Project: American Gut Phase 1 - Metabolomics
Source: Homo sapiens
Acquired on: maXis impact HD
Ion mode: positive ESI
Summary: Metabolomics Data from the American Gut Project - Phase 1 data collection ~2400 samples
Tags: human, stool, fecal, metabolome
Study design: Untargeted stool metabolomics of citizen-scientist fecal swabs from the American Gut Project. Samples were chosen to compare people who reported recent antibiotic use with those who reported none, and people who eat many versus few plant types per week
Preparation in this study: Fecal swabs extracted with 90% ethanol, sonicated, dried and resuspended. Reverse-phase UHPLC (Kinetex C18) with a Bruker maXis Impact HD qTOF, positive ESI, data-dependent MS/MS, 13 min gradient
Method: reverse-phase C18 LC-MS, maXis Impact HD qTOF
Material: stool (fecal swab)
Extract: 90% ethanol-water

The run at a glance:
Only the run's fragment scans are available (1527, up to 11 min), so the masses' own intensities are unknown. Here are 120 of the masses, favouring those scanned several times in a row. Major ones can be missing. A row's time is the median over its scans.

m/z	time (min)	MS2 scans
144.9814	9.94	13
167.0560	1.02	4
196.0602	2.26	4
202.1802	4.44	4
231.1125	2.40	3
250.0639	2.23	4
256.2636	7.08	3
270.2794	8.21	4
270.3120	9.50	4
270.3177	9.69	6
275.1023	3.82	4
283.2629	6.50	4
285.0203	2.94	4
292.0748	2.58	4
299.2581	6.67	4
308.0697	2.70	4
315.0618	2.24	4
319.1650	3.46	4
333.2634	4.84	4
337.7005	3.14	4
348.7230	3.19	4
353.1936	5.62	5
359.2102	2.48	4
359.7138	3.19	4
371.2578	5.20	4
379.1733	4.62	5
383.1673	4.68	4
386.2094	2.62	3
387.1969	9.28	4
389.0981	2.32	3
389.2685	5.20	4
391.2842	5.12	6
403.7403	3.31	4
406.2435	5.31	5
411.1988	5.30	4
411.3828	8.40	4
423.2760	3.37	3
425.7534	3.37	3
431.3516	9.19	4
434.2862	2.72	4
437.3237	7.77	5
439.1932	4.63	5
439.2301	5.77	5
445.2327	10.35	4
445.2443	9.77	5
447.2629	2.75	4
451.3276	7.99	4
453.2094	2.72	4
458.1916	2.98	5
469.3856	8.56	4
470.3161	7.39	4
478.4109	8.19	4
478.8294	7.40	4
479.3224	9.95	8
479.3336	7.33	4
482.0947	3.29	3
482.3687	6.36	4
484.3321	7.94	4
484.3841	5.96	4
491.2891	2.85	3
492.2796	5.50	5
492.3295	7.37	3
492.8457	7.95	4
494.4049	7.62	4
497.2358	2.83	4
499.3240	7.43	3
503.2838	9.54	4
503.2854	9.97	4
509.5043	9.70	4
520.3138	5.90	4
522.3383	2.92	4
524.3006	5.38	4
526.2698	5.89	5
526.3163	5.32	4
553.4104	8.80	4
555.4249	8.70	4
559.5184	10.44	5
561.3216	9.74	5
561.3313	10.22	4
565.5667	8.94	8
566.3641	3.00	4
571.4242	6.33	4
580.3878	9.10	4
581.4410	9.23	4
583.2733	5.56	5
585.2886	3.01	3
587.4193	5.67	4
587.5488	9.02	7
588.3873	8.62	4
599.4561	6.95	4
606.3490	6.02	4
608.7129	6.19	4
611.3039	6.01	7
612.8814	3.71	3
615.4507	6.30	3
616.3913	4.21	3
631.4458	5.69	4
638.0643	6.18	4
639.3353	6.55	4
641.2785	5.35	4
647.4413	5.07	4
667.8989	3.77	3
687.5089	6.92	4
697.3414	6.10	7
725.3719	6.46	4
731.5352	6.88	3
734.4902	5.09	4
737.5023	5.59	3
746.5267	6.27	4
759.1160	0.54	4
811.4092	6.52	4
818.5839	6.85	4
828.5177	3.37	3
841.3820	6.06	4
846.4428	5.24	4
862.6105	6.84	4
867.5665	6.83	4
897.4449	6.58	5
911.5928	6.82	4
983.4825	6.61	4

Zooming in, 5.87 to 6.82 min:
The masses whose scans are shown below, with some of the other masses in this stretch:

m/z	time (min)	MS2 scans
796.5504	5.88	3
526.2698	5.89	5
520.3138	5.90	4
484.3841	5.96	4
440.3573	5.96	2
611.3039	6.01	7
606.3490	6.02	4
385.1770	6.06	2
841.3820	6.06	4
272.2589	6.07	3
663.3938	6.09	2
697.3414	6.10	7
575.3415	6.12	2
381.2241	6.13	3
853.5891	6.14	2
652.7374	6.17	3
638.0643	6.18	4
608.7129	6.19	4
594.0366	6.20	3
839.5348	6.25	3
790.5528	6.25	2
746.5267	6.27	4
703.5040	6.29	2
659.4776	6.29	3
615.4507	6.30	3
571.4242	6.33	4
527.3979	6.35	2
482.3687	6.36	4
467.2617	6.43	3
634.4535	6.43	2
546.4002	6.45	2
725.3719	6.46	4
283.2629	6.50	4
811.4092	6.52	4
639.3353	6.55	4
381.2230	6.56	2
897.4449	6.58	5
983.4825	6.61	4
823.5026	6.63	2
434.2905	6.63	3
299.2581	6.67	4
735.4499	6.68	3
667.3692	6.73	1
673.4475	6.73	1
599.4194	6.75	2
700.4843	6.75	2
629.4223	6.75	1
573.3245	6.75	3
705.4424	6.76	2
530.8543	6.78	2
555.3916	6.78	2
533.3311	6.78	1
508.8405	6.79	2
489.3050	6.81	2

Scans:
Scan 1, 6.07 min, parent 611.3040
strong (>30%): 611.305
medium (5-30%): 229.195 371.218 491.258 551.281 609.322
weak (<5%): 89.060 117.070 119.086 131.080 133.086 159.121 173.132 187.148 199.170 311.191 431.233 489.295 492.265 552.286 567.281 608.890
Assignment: Tentative composition C29H48NaO12+. A better scan would help confirm this. Estimated probability 0.80.
Fragment ions: 89.060 = C4H9O2+ | 117.070 = C9H9+ | 119.086 = C9H11+ | 133.086 = C6H13O3+ | 173.132 = C13H17+ | 187.148 = C14H19+ | 199.170 = C12H23O2+ | 229.195 = C17H25+ | 371.218 = C21H32NaO4+ | 491.258 = C25H40NaO8+ | 551.281 = C27H44NaO10+ loss of C2H4O2 | 611.305 = C29H48NaO12+ (precursor)

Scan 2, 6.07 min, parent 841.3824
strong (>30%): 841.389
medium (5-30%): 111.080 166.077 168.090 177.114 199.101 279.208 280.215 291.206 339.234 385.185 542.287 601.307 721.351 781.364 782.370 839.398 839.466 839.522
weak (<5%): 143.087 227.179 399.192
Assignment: No annotation.

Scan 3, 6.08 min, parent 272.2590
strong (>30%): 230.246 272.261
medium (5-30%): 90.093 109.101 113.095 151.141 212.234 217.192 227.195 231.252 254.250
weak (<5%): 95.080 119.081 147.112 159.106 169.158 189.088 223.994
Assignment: Candidate ion formulas, none certain: C16H34NO2+, score 0.77. Top candidate: [M+H]+ of C16H33NO2. If C16H34NO2+: fragment formulas: 230.246 C14H32NO+, 169.158 C11H21O+, 113.095 C7H13O+, 109.101 C8H13+.

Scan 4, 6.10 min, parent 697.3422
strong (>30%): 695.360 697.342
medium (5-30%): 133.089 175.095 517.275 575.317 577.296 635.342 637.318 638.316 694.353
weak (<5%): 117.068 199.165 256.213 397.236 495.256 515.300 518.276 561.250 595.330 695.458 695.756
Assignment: Tentative composition C33H54NaO14+. A better scan would help confirm this.

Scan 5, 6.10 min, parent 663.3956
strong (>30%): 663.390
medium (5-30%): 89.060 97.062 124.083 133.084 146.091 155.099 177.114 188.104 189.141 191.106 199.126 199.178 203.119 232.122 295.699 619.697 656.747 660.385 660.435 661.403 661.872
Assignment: Tentative composition C33H59O13+. A better scan would help confirm this.

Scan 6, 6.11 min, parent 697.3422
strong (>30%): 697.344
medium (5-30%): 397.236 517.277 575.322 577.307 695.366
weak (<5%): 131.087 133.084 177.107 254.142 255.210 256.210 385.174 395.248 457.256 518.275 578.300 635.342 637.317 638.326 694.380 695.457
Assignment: Tentative composition C33H54NaO14+. A better scan would help confirm this.

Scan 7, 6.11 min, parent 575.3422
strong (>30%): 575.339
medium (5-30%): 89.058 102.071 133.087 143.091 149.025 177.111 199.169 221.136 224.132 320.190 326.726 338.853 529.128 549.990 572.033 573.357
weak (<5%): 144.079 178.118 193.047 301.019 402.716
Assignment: No confident match or formula.

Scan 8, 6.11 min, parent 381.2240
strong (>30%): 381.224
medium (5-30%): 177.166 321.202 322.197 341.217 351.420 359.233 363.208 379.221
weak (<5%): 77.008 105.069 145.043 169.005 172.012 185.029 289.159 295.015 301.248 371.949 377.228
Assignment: Tentative composition C19H34NaO6+. A better scan would help confirm this.

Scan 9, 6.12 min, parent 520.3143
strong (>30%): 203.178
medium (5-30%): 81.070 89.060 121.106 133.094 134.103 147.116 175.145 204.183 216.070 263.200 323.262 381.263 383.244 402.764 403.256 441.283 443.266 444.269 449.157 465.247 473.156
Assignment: Tentative composition C25H46NO10+. A better scan would help confirm this. Estimated probability 0.77.
Fragment ions: 81.070 = C6H9+ | 89.060 = C4H9O2+ | 147.116 = C11H15+ | 203.178 = C15H23+ | 216.070 = C5H14NO8+ | 263.200 = C17H27O2+ | 381.263 = C22H37O5+ | 441.283 = C24H41O7+ loss of CH5NO3 | 444.269 = C23H40O8+•

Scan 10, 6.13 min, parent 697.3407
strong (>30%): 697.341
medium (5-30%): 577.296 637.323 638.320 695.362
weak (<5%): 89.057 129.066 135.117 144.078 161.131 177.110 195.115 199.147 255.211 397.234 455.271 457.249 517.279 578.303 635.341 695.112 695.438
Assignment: Tentative composition C33H54NaO14+. Estimated probability 0.58.
Fragment ions: 135.117 = C10H15+ | 255.211 = C19H27+ | 397.234 = C23H34NaO4+ | 517.279 = C27H42NaO8+ | 578.303 = C29H47NaO10+• | 635.341 = C32H52NaO11+ loss of CH2O3 | 637.323 = C33H49O12+ | 697.341 = C33H54NaO14+ (precursor)

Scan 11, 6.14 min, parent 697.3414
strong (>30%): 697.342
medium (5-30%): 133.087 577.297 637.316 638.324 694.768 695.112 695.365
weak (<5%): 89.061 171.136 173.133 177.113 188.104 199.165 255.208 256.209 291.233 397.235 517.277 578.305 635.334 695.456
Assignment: Tentative composition C33H54NaO14+. A better scan would help confirm this.

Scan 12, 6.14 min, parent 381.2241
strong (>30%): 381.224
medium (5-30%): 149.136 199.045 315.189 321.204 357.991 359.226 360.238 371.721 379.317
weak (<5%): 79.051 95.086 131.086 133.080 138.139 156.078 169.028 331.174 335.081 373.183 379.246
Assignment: Tentative composition C19H34NaO6+. A better scan would help confirm this.

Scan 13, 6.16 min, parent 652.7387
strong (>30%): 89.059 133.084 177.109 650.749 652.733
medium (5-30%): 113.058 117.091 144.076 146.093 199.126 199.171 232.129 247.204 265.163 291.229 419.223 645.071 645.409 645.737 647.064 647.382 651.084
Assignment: Low-mass fragments fit 144.076 C5H10N3O2+, 117.091 C6H13O2+, 89.059 C4H9O2+. Often a marker: 89.059 (polyethylene glycol unit); isomers are possible.

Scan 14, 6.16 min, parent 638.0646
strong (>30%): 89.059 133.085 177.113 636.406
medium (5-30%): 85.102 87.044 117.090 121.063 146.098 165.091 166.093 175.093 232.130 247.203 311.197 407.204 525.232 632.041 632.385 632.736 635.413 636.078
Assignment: Low-mass fragments fit 89.059 C4H9O2+, 87.044 C4H7O2+, 85.102 C6H13+. Often a marker: 89.059 (polyethylene glycol unit); isomers are possible.

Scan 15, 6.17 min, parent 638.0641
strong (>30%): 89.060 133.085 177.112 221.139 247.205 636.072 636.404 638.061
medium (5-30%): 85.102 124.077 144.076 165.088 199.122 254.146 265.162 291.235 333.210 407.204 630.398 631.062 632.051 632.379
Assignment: Low-mass fragments fit 144.076 C5H10N3O2+, 89.060 C4H9O2+, 85.102 C6H13+. Often a marker: 89.060 (polyethylene glycol unit); isomers are possible.

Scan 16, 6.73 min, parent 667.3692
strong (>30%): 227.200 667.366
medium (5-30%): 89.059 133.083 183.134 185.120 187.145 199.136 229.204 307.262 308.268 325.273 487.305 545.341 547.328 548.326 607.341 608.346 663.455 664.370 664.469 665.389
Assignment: Neutral losses: C6H12O6 to 487.305. Low-mass fragments fit 89.059 C4H9O2+. Often a marker: 89.059 (polyethylene glycol unit); isomers are possible.

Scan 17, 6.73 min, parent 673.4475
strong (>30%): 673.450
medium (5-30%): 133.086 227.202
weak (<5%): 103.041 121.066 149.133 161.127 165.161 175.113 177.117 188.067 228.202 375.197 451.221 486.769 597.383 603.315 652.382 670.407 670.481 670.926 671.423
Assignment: Tentative composition C36H65O11+. A better scan would help confirm this.

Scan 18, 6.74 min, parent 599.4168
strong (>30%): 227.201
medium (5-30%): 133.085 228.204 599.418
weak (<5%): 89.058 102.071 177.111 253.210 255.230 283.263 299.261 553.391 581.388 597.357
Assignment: Composition C33H59O9+; not identified further. A better scan would help confirm this. Estimated probability 0.91.
Fragment ions: 227.201 = C14H27O2+ | 599.418 = C33H59O9+ (precursor)
Ranked candidates for C33H60O10 [M+H-H2O]+: Nonoxynol-9, CCCCCCCCCc1ccc(OCCOCCOCCOCCOCCOCCOCCOCCOCCO)cc1, p=21% | other, p=79%

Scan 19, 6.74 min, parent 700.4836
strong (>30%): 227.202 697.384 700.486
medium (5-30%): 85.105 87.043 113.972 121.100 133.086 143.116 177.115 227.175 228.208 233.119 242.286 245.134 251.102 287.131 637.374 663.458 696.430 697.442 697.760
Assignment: Composition C34H70NO13+; not identified further. A better scan would help confirm this.

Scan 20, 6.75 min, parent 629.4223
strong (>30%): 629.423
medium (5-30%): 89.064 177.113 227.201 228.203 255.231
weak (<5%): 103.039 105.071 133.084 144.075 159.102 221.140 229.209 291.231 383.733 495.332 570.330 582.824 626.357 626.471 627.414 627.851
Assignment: Tentative composition C34H61O10+. A better scan would help confirm this.

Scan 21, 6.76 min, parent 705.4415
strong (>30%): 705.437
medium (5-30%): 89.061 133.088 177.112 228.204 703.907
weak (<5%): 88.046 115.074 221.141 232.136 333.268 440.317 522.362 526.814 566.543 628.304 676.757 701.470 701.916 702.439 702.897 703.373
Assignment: Composition C34H66NaO13+; not identified further. A better scan would help confirm this.

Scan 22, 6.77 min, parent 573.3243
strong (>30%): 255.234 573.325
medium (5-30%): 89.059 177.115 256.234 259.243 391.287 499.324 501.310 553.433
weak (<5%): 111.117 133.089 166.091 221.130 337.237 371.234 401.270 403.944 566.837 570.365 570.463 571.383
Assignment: Neutral losses: C2H2O3 to 499.324. Low-mass fragments fit 111.117 C8H15+, 89.059 C4H9O2+. Often a marker: 89.059 (polyethylene glycol unit); isomers are possible.

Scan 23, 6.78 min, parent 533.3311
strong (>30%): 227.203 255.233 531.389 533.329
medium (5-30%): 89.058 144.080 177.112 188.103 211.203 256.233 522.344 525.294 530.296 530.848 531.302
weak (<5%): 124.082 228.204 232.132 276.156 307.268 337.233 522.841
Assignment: Tentative composition C27H49O10+. The call may need more than this one scan.

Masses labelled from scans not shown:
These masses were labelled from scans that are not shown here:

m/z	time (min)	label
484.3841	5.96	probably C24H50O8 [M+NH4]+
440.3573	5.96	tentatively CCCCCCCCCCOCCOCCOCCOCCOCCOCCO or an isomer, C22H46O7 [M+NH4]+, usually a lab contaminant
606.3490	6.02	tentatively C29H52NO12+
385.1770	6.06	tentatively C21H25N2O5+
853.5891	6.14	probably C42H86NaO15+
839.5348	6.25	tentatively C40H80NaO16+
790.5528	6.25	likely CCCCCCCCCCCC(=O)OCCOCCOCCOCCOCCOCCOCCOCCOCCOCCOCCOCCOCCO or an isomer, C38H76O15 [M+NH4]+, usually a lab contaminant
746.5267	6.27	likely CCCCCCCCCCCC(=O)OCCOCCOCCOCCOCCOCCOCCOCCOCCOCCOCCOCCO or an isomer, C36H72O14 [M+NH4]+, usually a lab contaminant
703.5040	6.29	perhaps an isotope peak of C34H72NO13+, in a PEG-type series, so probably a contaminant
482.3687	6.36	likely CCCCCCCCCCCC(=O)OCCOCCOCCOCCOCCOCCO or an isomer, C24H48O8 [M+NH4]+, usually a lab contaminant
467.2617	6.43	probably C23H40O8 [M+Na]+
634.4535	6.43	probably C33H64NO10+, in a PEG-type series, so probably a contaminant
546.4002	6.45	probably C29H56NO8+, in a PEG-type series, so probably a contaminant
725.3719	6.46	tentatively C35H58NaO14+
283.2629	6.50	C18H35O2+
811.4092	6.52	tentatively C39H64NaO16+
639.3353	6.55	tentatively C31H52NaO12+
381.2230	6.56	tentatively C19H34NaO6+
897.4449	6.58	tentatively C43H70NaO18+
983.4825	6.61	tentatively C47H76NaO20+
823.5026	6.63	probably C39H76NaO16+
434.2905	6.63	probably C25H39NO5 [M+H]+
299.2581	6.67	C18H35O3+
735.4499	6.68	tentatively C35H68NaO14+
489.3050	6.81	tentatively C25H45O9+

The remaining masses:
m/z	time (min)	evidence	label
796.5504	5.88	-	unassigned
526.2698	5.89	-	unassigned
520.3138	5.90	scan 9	tentatively C25H46NO10+
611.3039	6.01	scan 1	tentatively C29H48NaO12+
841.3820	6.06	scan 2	unassigned
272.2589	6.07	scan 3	unassigned
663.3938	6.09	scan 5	tentatively C33H59O13+
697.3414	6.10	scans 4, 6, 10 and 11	tentatively C33H54NaO14+
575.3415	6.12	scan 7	unassigned
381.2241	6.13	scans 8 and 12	tentatively C19H34NaO6+
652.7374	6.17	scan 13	unassigned
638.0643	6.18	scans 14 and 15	unassigned
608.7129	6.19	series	likely a PEG-type polymer or detergent, in a series with steps of C2H4O
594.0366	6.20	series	likely a PEG-type polymer or detergent, in a series with steps of C2H4O
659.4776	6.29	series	likely a PEG-type polymer or detergent, in a series with steps of C2H4O
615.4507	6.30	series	likely a PEG-type polymer or detergent, in a series with steps of C2H4O
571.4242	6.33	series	likely a PEG-type polymer or detergent, in a series with steps of C2H4O
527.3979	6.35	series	likely a PEG-type polymer or detergent, in a series with steps of C2H4O
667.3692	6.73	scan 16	unassigned
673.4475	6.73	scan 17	tentatively C36H65O11+, in a PEG-type series, so probably a contaminant
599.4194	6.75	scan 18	probably C33H59O9+
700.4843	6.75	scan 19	probably C34H70NO13+
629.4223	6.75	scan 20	tentatively C34H61O10+, in a PEG-type series, so probably a contaminant
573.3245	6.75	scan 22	unassigned
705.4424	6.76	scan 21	probably C34H66NaO13+
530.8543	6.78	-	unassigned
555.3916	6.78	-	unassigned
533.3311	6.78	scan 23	tentatively C27H49O10+
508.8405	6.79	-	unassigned